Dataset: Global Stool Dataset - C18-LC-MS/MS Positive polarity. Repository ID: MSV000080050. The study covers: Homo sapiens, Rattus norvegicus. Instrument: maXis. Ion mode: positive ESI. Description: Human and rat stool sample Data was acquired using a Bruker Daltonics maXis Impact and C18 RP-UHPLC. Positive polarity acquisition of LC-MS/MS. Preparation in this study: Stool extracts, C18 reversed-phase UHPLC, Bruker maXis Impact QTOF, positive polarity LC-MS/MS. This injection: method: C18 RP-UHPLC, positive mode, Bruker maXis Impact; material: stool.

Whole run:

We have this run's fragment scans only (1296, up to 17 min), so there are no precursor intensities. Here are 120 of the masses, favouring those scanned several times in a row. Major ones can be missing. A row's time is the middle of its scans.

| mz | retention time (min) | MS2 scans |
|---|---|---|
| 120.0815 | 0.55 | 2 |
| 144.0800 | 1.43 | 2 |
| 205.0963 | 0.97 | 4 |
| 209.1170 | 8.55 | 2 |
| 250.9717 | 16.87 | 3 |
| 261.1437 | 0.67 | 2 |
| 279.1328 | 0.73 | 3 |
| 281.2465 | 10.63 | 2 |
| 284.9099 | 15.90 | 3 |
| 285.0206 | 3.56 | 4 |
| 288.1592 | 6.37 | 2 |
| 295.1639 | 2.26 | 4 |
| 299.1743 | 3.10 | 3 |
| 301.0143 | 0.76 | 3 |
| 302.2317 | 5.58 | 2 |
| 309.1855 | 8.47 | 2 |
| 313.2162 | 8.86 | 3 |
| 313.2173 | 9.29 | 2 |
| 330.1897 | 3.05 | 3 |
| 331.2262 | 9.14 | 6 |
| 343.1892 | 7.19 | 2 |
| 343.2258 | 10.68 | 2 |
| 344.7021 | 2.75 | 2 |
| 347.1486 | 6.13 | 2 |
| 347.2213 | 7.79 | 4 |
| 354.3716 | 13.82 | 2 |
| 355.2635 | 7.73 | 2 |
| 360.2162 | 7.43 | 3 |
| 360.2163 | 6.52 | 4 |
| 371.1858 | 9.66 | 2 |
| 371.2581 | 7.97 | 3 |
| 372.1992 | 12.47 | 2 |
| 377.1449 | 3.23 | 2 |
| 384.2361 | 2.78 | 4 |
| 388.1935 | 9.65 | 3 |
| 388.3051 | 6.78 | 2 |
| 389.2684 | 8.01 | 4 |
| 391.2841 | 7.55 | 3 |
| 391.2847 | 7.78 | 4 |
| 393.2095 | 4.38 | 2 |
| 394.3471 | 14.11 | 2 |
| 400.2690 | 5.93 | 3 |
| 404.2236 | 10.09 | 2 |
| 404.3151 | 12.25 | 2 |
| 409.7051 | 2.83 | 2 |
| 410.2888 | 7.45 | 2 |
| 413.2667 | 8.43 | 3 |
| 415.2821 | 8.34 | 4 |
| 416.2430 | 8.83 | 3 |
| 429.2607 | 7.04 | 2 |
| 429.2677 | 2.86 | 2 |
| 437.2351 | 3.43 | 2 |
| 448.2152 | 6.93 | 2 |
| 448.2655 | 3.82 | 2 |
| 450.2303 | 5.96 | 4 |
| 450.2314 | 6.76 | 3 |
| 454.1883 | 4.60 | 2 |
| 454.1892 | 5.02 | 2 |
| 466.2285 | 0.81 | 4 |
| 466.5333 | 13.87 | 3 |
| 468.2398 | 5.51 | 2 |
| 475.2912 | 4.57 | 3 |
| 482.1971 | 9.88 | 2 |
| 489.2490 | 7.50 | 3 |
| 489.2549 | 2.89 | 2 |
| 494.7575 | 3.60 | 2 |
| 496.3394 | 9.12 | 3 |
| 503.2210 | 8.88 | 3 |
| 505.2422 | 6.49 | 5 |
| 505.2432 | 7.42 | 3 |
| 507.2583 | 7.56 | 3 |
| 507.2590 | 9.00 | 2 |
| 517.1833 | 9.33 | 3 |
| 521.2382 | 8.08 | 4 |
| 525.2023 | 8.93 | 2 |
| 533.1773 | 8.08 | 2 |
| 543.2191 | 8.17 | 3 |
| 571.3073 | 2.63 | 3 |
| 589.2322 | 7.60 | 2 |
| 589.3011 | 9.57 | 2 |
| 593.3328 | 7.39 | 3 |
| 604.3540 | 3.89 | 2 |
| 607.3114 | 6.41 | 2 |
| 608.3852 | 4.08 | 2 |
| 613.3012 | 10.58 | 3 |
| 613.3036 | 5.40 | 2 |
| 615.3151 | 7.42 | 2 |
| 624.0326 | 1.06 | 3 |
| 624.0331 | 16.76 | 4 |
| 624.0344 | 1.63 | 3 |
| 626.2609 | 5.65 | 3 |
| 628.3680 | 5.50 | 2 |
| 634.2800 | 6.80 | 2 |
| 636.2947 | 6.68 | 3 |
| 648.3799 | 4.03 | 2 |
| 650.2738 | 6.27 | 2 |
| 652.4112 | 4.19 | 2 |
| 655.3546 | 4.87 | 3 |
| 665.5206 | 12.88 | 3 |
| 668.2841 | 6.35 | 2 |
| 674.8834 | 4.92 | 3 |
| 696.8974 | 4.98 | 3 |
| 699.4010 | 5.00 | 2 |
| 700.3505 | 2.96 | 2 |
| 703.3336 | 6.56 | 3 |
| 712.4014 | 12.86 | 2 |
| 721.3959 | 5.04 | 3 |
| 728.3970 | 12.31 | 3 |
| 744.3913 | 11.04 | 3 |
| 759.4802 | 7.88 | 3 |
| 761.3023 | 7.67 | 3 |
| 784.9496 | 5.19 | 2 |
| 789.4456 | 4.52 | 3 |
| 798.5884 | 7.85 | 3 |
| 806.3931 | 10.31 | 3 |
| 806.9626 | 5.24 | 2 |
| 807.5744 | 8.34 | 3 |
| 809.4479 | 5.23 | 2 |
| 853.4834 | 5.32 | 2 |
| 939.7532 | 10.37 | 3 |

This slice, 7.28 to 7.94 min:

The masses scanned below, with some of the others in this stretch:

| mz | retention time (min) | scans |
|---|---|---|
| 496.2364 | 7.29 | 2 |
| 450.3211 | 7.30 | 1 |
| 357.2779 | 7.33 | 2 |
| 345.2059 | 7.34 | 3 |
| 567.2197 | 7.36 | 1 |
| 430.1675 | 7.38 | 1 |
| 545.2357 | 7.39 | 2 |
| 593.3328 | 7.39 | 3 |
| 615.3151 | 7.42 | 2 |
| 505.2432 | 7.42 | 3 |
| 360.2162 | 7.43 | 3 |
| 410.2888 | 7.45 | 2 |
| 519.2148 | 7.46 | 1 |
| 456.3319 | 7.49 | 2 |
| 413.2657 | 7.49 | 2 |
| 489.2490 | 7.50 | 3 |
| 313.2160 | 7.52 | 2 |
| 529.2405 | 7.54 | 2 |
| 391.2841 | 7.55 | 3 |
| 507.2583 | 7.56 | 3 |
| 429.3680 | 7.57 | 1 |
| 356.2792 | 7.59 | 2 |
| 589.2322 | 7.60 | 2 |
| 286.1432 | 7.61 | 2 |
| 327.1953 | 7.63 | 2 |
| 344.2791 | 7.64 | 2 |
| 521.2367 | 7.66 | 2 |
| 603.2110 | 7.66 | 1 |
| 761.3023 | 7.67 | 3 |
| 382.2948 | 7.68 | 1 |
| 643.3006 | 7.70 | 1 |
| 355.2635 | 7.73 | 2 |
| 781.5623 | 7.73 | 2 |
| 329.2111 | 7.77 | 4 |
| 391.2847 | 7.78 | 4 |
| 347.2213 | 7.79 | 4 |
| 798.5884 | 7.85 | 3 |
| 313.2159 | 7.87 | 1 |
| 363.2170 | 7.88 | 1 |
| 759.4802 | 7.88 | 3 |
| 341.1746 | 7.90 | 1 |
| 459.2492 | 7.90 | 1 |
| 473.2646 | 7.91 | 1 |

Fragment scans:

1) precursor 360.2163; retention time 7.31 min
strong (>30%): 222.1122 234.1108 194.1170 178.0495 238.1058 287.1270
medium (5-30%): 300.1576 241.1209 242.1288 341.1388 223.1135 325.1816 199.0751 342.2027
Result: Best ion formula, uncertain: C21H30NO4+. Estimated probability 0.89.
Peaks:
  m/z 178.0495 C9H8NO3+
  m/z 194.1170 C11H16NO2+
  m/z 199.0751 C13H11O2+
  m/z 222.1122 C12H16NO3+
  m/z 234.1108 C13H16NO3+
  m/z 238.1058 C12H16NO4+
  m/z 241.1209 C16H17O2+
  m/z 242.1288 C16H18O2+•
  m/z 287.1270 C17H19O4+ (loss of C4H11N)
  m/z 300.1576 C18H22NO3+ (loss of C3H8O)

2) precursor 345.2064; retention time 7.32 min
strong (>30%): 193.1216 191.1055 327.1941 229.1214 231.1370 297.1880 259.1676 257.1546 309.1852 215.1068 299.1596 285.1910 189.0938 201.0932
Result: Ion formula C21H29O4+; adduct and structure open. Estimated probability 0.99.
Peaks:
  m/z 191.1055 C12H15O2+
  m/z 193.1216 C12H17O2+
  m/z 215.1068 C14H15O2+
  m/z 229.1214 C15H17O2+
  m/z 231.1370 C15H19O2+
  m/z 259.1676 C17H23O2+ (loss of C4H6O2)
  m/z 309.1852 C21H25O2+ (loss of 2 H2O)
  m/z 327.1941 C21H27O3+ (loss of H2O)
Chance of each structure for C21H28O4 [M+H]+:
  11-Nor-9-carboxy-.DELTA.9-THC, CCCCCc1cc(O)c2c(c1)OC(C)(C)C1CCC(C(=O)O)=CC21: 20%
  something else: 80%

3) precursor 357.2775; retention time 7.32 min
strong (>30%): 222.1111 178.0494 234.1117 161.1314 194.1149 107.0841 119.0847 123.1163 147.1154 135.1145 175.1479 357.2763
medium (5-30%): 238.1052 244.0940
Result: Best ion formula, uncertain: C24H37O2+. Much of the strong signal is not assigned to this ion.

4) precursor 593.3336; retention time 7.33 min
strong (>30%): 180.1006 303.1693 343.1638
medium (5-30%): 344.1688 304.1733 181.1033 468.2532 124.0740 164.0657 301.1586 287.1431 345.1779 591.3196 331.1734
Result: C33H45N4O6+; most likely C33H44N4O6 as [M+H]+. No structure assigned. Estimated probability 0.94. Likely class: Tetrapyrroles and derivatives.
Peaks:
  m/z 124.0740 C5H8N4+•
  m/z 164.0657 C4H10N3O4+
  m/z 180.1006 C10H14NO2+
  m/z 287.1431 C21H19O+
  m/z 301.1586 C22H21O+
  m/z 303.1693 C17H23N2O3+
  m/z 343.1638 C19H23N2O4+
  m/z 344.1688 C14H24N4O6+•
  m/z 468.2532 C31H34NO3+
Chance of each structure for C33H44N4O6 [M+H]+:
  Urobilinogen, CCC1=C(C)C(Cc2[nH]c(Cc3[nH]c(CC4NC(=O)C(C)=C4CC)c(C)c3CCC(=O)O)c(CCC(=O)O)c2C)NC1=O: 47%
  CCC1=C(C)C(Cc2[nH]c(Cc3[nH]c(CC4NC(=O)C(CC)=C4C)c(C)c3CCC(=O)O)c(CCC(=O)O)c2C)NC1=O: 14%
  something else: 39%

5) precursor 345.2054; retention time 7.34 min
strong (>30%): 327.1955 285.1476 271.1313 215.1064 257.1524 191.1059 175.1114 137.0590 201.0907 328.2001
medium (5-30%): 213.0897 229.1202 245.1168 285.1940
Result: Ion formula C21H29O4+; adduct and structure open. Estimated probability 0.99.
Peaks:
  m/z 137.0590 C8H9O2+
  m/z 175.1114 C12H15O+
  m/z 191.1059 C12H15O2+
  m/z 201.0907 C13H13O2+
  m/z 213.0897 C14H13O2+
  m/z 215.1064 C14H15O2+
  m/z 229.1202 C15H17O2+
  m/z 245.1168 C15H17O3+
  m/z 257.1524 C17H21O2+ (loss of C4H8O2)
  m/z 271.1313 C17H19O3+ (loss of C4H10O)
  m/z 285.1476 C18H21O3+ (loss of C3H8O)
  m/z 327.1955 C21H27O3+ (loss of H2O)

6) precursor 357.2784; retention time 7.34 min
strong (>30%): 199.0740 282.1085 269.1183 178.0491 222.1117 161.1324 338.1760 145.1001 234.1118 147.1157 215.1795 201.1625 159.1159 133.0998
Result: Ion formula C24H37O2+; adduct and structure open. Much of the strong signal is not assigned to this ion.

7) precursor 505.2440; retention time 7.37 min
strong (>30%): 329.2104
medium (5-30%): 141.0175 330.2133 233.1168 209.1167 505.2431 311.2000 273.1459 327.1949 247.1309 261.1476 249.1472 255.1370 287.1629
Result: Best ion formula, uncertain: C27H37O9+. Estimated probability 0.71.
Peaks:
  m/z 141.0175 C6H5O4+
  m/z 209.1167 C12H17O3+
  m/z 233.1168 C14H17O3+
  m/z 247.1309 C15H19O3+
  m/z 249.1472 C15H21O3+
  m/z 255.1370 C17H19O2+
  m/z 261.1476 C16H21O3+
  m/z 273.1459 C17H21O3+
  m/z 287.1629 C18H23O3+
  m/z 311.2000 C21H27O2+
  m/z 327.1949 C21H27O3+
  m/z 329.2104 C21H29O3+
  m/z 505.2431 precursor

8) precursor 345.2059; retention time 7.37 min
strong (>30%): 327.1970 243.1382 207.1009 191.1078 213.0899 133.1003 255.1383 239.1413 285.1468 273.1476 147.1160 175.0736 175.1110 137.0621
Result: Ion formula C21H29O4+; adduct and structure open. Estimated probability 0.97.
Peaks:
  m/z 133.1003 C10H13+
  m/z 147.1160 C11H15+
  m/z 175.1110 C12H15O+
  m/z 207.1009 C12H15O3+
  m/z 213.0899 C14H13O2+
  m/z 239.1413 C17H19O+
  m/z 243.1382 C16H19O2+
  m/z 255.1383 C17H19O2+ (loss of C4H10O2)
  m/z 273.1476 C17H21O3+ (loss of C4H8O)
  m/z 285.1468 C18H21O3+ (loss of C3H8O)

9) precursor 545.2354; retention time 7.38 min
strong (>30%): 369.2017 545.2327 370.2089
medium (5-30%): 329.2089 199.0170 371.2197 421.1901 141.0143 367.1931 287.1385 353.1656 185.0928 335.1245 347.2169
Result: Best ion formula, uncertain: C27H38NaO10+. Estimated probability 0.87.
Peaks:
  m/z 185.0928 C11H14NaO+
  m/z 287.1385 C19H20NaO+
  m/z 335.1245 C19H20NaO4+
  m/z 347.2169 C19H32NaO4+
  m/z 367.1931 C16H31O9+
  m/z 369.2017 C21H30NaO4+
  m/z 370.2089 C21H31NaO4+•
  m/z 545.2327 precursor

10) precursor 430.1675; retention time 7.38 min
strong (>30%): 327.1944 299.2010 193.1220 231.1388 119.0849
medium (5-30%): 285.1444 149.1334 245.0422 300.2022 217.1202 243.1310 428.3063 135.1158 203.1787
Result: Low-mass fragments fit 135.1158 C10H15+, 119.0849 C9H11+. No confident formula. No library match.

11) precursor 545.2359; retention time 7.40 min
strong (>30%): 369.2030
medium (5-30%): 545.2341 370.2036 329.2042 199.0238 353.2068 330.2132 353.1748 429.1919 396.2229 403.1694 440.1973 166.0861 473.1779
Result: Best ion formula, uncertain: C27H38NaO10+. A better scan would help confirm this. Estimated probability 0.86.
Peaks:
  m/z 199.0238 C8H7O6+
  m/z 353.1748 C22H25O4+
  m/z 353.2068 C21H30NaO3+
  m/z 369.2030 C21H30NaO4+
  m/z 403.1694 C20H28NaO7+
  m/z 429.1919 C24H29O7+
  m/z 545.2341 precursor

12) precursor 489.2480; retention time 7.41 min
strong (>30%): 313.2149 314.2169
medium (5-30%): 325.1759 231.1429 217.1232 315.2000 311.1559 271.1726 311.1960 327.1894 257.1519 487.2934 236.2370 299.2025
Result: Best ion formula, uncertain: C27H37O8+. A better scan would help confirm this.

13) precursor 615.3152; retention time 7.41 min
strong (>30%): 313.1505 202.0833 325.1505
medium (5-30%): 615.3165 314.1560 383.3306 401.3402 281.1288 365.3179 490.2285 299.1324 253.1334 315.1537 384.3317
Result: Appears at about the same time as scan 4, and together they fit one molecule, C33H44N4O6, as [M+H]+ there and [M+Na]+ here. So this ion is probably C33H44N4NaO6+.
Peaks:
  m/z 202.0833 C10H13NNaO2+
  m/z 253.1334 C16H17N2O+
  m/z 490.2285 C26H33N3NaO5+
  m/z 615.3165 precursor
Chance of each structure for C33H44N4O6 [M+Na]+:
  Urobilinogen, CCC1=C(C)C(Cc2[nH]c(Cc3[nH]c(CC4NC(=O)C(C)=C4CC)c(C)c3CCC(=O)O)c(CCC(=O)O)c2C)NC1=O: 46%
  CCC1=C(C)C(Cc2[nH]c(Cc3[nH]c(CC4NC(=O)C(CC)=C4C)c(C)c3CCC(=O)O)c(CCC(=O)O)c2C)NC1=O: 6%
  something else: 48%

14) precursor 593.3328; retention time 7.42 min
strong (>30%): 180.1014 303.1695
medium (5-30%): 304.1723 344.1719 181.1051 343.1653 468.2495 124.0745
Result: C33H45N4O6+; most likely C33H44N4O6 as [M+H]+. No structure assigned. Estimated probability 0.98.
Peaks:
  m/z 124.0745 C7H10NO+
  m/z 180.1014 C10H14NO2+
  m/z 303.1695 C17H23N2O3+
  m/z 343.1653 C19H23N2O4+
  m/z 344.1719 C19H24N2O4+•
Chance of each structure for C33H44N4O6 [M+H]+:
  Urobilinogen, CCC1=C(C)C(Cc2[nH]c(Cc3[nH]c(CC4NC(=O)C(C)=C4CC)c(C)c3CCC(=O)O)c(CCC(=O)O)c2C)NC1=O: 47%
  CCC1=C(C)C(Cc2[nH]c(Cc3[nH]c(CC4NC(=O)C(CC)=C4C)c(C)c3CCC(=O)O)c(CCC(=O)O)c2C)NC1=O: 14%
  something else: 39%

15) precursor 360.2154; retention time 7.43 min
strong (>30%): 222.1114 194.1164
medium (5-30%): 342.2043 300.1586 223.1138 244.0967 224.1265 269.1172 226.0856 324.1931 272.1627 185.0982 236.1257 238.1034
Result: Ion formula C21H30NO4+; adduct and structure open. Estimated probability 0.90.
Peaks:
  m/z 194.1164 C11H16NO2+
  m/z 222.1114 C12H16NO3+
  m/z 224.1265 C12H18NO3+
  m/z 244.0967 C14H14NO3+
  m/z 272.1627 C17H22NO2+ (loss of C4H8O2)
  m/z 300.1586 C18H22NO3+ (loss of C3H8O)
  m/z 324.1931 C21H26NO2+ (loss of 2 H2O)
  m/z 342.2043 C21H28NO3+ (loss of H2O)

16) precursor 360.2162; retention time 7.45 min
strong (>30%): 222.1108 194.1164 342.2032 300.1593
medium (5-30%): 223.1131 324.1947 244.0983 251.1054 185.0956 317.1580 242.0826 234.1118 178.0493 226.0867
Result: Ion formula C21H30NO4+; adduct and structure open. Estimated probability 0.90.
Peaks:
  m/z 178.0493 C9H8NO3+
  m/z 185.0956 C13H13O+
  m/z 194.1164 C11H16NO2+
  m/z 222.1108 C12H16NO3+
  m/z 234.1118 C13H16NO3+
  m/z 300.1593 C18H22NO3+ (loss of C3H8O)
  m/z 324.1947 C21H26NO2+ (loss of 2 H2O)
  m/z 342.2032 C21H28NO3+ (loss of H2O)

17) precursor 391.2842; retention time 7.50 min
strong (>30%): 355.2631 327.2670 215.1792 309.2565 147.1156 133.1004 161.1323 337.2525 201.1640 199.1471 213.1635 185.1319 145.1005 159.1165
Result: C24H38O4, seen as [M+H]+. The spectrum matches 12-Ketolithocholic acid, CC(CCC(=O)O)C1CCC2C3CCC4CC(O)CCC4(C)C3CC(=O)C12C (MSI level 2).
Peaks:
  m/z 133.1004 C10H13+
  m/z 145.1005 C11H13+
  m/z 147.1156 C11H15+
  m/z 159.1165 C12H15+
  m/z 161.1323 C12H17+
  m/z 185.1319 C14H17+
  m/z 199.1471 C15H19+
  m/z 201.1640 C15H21+
  m/z 213.1635 C16H21+
  m/z 215.1792 C16H23+
  m/z 309.2565 C23H33+
  m/z 327.2670 C23H35O+ (loss of CH2O2 + H2O)
  m/z 337.2525 C24H33O+ (loss of 3 H2O)
  m/z 355.2631 C24H35O2+ (loss of 2 H2O)

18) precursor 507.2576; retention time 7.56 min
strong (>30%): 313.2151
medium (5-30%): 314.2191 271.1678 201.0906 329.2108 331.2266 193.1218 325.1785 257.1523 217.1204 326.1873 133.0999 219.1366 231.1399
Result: Best ion formula, uncertain: C27H39O9+. Estimated probability 0.66.
Peaks:
  m/z 133.0999 C10H13+
  m/z 193.1218 C12H17O2+
  m/z 201.0906 C13H13O2+
  m/z 217.1204 C14H17O2+
  m/z 219.1366 C14H19O2+
  m/z 257.1523 C17H21O2+
  m/z 271.1678 C18H23O2+
  m/z 313.2151 C21H29O2+
  m/z 325.1785 C21H25O3+
  m/z 329.2108 C21H29O3+
  m/z 331.2266 C21H31O3+

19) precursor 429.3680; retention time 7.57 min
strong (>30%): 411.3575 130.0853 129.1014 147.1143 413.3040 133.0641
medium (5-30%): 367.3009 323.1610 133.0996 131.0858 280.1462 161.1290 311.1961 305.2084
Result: Best ion formula, uncertain: C24H49N2O4+.

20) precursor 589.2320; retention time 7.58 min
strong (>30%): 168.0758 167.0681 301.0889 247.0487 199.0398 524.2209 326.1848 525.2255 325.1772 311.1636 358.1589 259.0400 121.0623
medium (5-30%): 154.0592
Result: Low-mass fragments fit 168.0758 C7H10N3O2+. No confident formula. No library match.

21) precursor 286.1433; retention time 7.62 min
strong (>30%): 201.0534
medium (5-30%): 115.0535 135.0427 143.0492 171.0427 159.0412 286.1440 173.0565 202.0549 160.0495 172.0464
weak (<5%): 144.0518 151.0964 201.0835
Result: Ion formula C17H20NO3+; adduct and structure open. Estimated probability 1.00. Likely class: Benzodioxoles.
Peaks:
  m/z 115.0535 C9H7+
  m/z 135.0427 C8H7O2+
  m/z 143.0492 C10H7O+
  m/z 171.0427 C11H7O2+
  m/z 201.0534 C12H9O3+ (loss of C5H11N)
  m/z 286.1440 precursor

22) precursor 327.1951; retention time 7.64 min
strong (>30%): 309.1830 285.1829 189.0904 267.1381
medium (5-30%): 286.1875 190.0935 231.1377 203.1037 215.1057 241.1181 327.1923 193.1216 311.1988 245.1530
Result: Ion formula C21H27O3+; adduct and structure open. Estimated probability 1.00.
Peaks:
  m/z 189.0904 C12H13O2+
  m/z 193.1216 C12H17O2+
  m/z 215.1057 C14H15O2+
  m/z 231.1377 C15H19O2+ (loss of C6H8O)
  m/z 245.1530 C16H21O2+ (loss of C5H6O)
  m/z 267.1381 C18H19O2+ (loss of C3H8O)
  m/z 285.1829 C19H25O2+ (loss of C2H2O)
  m/z 309.1830 C21H25O2+ (loss of H2O)
  m/z 327.1923 precursor

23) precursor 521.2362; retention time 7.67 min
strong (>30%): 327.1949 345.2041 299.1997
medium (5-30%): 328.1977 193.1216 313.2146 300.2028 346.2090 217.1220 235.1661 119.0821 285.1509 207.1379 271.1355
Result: C27H37O10+; most likely C27H36O10 as [M+H]+. No structure assigned. Estimated probability 0.92.
Peaks:
  m/z 193.1216 C12H17O2+
  m/z 207.1379 C13H19O2+
  m/z 217.1220 C14H17O2+
  m/z 299.1997 C20H27O2+
  m/z 313.2146 C21H29O2+
  m/z 327.1949 C21H27O3+
  m/z 345.2041 C21H29O4+
Chance of each structure for C27H36O10 [M+H]+:
  CCCCCc1cc(O)c2c(c1)OC(C)(C)C1CCC(C(=O)OC3OC(C(=O)O)C(O)C(O)C3O)=CC21: 25%
  CCCCCc1cc(OC2OC(C(=O)O)C(O)C(O)C2O)c2c(c1)OC(C)(C)C1CCC(C(=O)O)=CC21: 5%
  something else: 70%

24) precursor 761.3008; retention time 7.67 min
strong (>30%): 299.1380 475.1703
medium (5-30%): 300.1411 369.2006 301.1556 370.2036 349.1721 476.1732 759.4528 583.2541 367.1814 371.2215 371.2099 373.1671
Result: Best ion formula, uncertain: C39H45N4O12+. Estimated probability 0.58. Likely class: Tetrapyrroles and derivatives.
Peaks:
  m/z 299.1380 C17H19N2O3+
  m/z 301.1556 C20H19N3+•
  m/z 369.2006 C18H29N2O6+
  m/z 371.2099 C25H27N2O+
  m/z 475.1703 C23H27N2O9+
Chance of each structure for C39H44N4O12 [M+H]+:
  Bilirubin glucuronide, C=CC1=C(C)C(=Cc2[nH]c(Cc3[nH]c(C=C4NC(=O)C(C)=C4C=C)c(C)c3CCC(=O)O)c(CCC(=O)OC3OC(C(=O)O)C(O)C(O)C3O)c2C)NC1=O: 22%
  mono(glucosyluronic acid)bilirubin, C=CC1=C(C)C(=Cc2[nH]c(Cc3[nH]c(C=C4NC(=O)C(C)=C4C=C)c(C)c3CCC(=O)OC3OC(C(=O)O)C(O)C(O)C3O)c(CCC(=O)O)c2C)NC1=O: 12%
  C=CC1=C(C)C(=Cc2[nH]c(Cc3[nH]c(C=C4NC(=O)C(C)=C4C=C)c(C)c3CCC(=O)O)c(CCC(=O)OC3C(O)OC(C(=O)O)C(O)C3O)c2C)NC1=O: 5%
  something else: 61%

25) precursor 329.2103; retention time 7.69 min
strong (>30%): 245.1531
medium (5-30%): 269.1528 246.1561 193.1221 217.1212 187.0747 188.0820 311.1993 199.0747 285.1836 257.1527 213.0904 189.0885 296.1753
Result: Ion formula C21H29O3+; adduct and structure open. Estimated probability 1.00.
Peaks:
  m/z 187.0747 C12H11O2+
  m/z 193.1221 C12H17O2+
  m/z 199.0747 C13H11O2+
  m/z 213.0904 C14H13O2+
  m/z 217.1212 C14H17O2+
  m/z 245.1531 C16H21O2+ (loss of C5H8O)
  m/z 257.1527 C17H21O2+ (loss of C4H8O)
  m/z 269.1528 C18H21O2+ (loss of C3H8O)
  m/z 285.1836 C19H25O2+ (loss of C2H4O)
  m/z 311.1993 C21H27O2+ (loss of H2O)

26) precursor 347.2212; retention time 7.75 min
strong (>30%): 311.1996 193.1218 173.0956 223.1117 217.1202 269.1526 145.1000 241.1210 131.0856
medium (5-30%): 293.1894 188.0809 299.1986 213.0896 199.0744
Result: C21H31O4+; most likely C21H30O4 as [M+H]+. No structure assigned. Estimated probability 0.92.
Peaks:
  m/z 131.0856 C10H11+
  m/z 145.1000 C11H13+
  m/z 173.0956 C12H13O+
  m/z 193.1218 C12H17O2+
  m/z 217.1202 C14H17O2+
  m/z 269.1526 C18H21O2+
  m/z 293.1894 C21H25O+ (loss of 3 H2O)
  m/z 299.1986 C20H27O2+ (loss of CH4O2)
  m/z 311.1996 C21H27O2+ (loss of 2 H2O)
Chance of each structure for C21H30O4 [M+H]+:
  Cannabitriol, CCCCCc1cc(O)c2c(c1)OC(C)(C)C1=C2C(O)C(C)(O)CC1: 11%
  CCCCCc1cc(O)c2c(c1)OC(C)(C)C1=C2CC(C)(O)C(O)C1: 9%
  8,11-Dihydroxytetrahydrocannabinol, CCCCCc1cc(O)c2c(c1)OC(C)(C)C1CC(O)C(CO)=CC21: 4%
  something else: 76%

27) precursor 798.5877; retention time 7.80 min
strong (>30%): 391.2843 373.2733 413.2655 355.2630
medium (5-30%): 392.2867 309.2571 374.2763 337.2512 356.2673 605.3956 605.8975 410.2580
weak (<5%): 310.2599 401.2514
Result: Ion formula C48H80NO8+; adduct and structure open. Another ion of the same compound would help confirm this. Estimated probability 0.97.
Peaks:
  m/z 309.2571 C23H33+
  m/z 337.2512 C24H33O+
  m/z 355.2630 C24H35O2+
  m/z 373.2733 C24H37O3+
  m/z 391.2843 C24H39O4+
  m/z 401.2514 C21H37O7+
  m/z 413.2655 C26H37O4+

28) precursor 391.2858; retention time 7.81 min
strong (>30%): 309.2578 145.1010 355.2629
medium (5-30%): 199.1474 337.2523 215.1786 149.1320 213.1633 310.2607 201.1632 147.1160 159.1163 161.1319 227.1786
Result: Level 2: 12-Ketolithocholic acid | C24H38O4 | [M+H]+ | CC(CCC(=O)O)C1CCC2C3CCC4CC(O)CCC4(C)C3CC(=O)C12C.
Peaks:
  m/z 145.1010 C11H13+
  m/z 147.1160 C11H15+
  m/z 149.1320 C11H17+
  m/z 159.1163 C12H15+
  m/z 161.1319 C12H17+
  m/z 199.1474 C15H19+
  m/z 201.1632 C15H21+
  m/z 213.1633 C16H21+
  m/z 215.1786 C16H23+
  m/z 227.1786 C17H23+
  m/z 309.2578 C23H33+
  m/z 337.2523 C24H33O+ (loss of 3 H2O)
  m/z 355.2629 C24H35O2+ (loss of 2 H2O)

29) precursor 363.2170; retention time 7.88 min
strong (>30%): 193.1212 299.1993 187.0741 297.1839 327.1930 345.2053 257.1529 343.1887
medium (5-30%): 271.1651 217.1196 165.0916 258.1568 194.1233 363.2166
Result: Ion formula C21H31O5+; adduct and structure open. Estimated probability 0.95.
Peaks:
  m/z 187.0741 C12H11O2+
  m/z 193.1212 C12H17O2+
  m/z 257.1529 C17H21O2+
  m/z 297.1839 C20H25O2+
  m/z 299.1993 C20H27O2+ (loss of CH2O2 + H2O)
  m/z 327.1930 C21H27O3+ (loss of 2 H2O)
  m/z 345.2053 C21H29O4+ (loss of H2O)
  m/z 363.2166 precursor

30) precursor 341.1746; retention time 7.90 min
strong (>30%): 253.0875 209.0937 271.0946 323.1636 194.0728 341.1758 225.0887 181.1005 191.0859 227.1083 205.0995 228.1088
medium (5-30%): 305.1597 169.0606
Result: C21H25O4+; most likely C21H24O4 as [M+H]+. No structure assigned.

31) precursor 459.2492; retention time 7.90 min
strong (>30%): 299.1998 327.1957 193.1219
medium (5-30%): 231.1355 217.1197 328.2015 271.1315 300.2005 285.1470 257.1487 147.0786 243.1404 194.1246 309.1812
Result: Best ion formula, uncertain: C25H35N2O6+. Estimated probability 0.80.
Peaks:
  m/z 193.1219 C12H17O2+
  m/z 257.1487 C12H21N2O4+
  m/z 271.1315 C17H19O3+
  m/z 285.1470 C18H21O3+
  m/z 299.1998 C20H27O2+
  m/z 309.1812 C16H25N2O4+
  m/z 327.1957 C21H27O3+

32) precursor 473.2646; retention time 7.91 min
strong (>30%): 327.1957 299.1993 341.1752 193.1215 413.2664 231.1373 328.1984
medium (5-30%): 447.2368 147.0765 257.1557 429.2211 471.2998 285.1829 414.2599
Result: Best ion formula, uncertain: C26H37N2O6+. Estimated probability 0.74.
Peaks:
  m/z 147.0765 C5H11N2O3+
  m/z 193.1215 C12H17O2+
  m/z 231.1373 C15H19O2+
  m/z 285.1829 C19H25O2+
  m/z 299.1993 C20H27O2+
  m/z 327.1957 C21H27O3+
  m/z 341.1752 C21H25O4+
  m/z 414.2599 C25H36NO4+ (loss of CHNO2)

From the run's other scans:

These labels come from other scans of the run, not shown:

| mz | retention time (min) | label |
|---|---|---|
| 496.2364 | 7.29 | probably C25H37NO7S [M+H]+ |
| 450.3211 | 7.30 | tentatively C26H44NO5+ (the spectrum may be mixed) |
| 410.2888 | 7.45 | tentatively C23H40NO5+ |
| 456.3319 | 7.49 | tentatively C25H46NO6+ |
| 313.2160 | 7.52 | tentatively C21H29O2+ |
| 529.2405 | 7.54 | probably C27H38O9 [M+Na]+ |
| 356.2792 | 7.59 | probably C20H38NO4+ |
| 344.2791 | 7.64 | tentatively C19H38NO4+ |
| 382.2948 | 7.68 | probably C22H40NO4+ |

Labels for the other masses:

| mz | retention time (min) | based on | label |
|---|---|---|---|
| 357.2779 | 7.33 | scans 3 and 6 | tentatively C24H37O2+ (the spectrum may be mixed) |
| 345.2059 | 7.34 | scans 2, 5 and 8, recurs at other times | C21H29O4+ (perhaps background, or a peak's tail) |
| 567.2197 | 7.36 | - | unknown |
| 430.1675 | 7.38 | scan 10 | unknown |
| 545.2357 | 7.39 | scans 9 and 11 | tentatively C27H38NaO10+ |
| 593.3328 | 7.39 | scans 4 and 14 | probably C33H44N4O6 [M+H]+ |
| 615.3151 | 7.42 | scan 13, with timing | probably [M+Na]+ of the molecule that gives 593.3328 (C33H44N4O6) |
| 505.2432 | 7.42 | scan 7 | tentatively C27H37O9+ |
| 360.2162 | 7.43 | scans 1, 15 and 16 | tentatively C21H30NO4+ |
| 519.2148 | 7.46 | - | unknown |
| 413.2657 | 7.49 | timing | probably [M+Na]+ of the molecule that gives 391.2841 (putatively 12-Ketolithocholic acid) |
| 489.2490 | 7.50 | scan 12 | tentatively C27H37O8+ |
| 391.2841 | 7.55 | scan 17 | putatively 12-Ketolithocholic acid, C24H38O4 [M+H]+ |
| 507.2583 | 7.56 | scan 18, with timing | probably [M+H]+ of the molecule that gives 529.2405 (C27H38O9) |
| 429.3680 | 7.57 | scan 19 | tentatively C24H49N2O4+ |
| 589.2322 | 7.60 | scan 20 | unknown |
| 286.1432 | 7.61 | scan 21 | C17H20NO3+ |
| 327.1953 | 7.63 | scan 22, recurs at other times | C21H27O3+ (perhaps background, or a peak's tail) |
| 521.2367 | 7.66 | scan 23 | probably C27H36O10 [M+H]+ |
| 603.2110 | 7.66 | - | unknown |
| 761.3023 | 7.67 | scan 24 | tentatively C39H45N4O12+ |
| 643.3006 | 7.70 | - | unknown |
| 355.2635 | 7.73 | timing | probably [M+H-2H2O]+ of the molecule that gives 391.2847 (putatively 12-Ketolithocholic acid) |
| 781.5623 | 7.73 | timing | probably [2M+H]+ of the molecule that gives 391.2847 (putatively 12-Ketolithocholic acid) |
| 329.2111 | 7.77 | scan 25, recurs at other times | C21H29O3+ (perhaps background, or a peak's tail) |
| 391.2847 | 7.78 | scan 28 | putatively 12-Ketolithocholic acid, C24H38O4 [M+H]+ |
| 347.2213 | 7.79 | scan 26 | probably C21H30O4 [M+H]+ |
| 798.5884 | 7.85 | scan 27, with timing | probably [2M+NH4]+ of the molecule that gives 391.2847 (putatively 12-Ketolithocholic acid) |
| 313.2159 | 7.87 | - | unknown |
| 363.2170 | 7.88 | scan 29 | C21H31O5+ |
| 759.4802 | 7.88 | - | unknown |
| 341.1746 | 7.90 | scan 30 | probably C21H24O4 [M+H]+ |
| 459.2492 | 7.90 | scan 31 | tentatively C25H35N2O6+ |
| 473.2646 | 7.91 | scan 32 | tentatively C26H37N2O6+ |

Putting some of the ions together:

- At 7.39 min, 2 masses probably come from one molecule, C33H44N4O6: 593.3328 [M+H]+ and 615.3151 [M+Na]+.
- At 7.54 min, 2 masses probably come from one molecule, C27H38O9: 529.2405 [M+Na]+ and 507.2583 [M+H]+.
- At 7.55 min, 2 masses probably come from one molecule, putatively 12-Ketolithocholic acid (C24H38O4): 391.2841 [M+H]+ and 413.2657 [M+Na]+.
- At 7.78 min, 4 masses probably come from one molecule, putatively 12-Ketolithocholic acid (C24H38O4): 391.2847 [M+H]+, 355.2635 [M+H-2H2O]+, 781.5623 [2M+H]+ and 798.5884 [2M+NH4]+.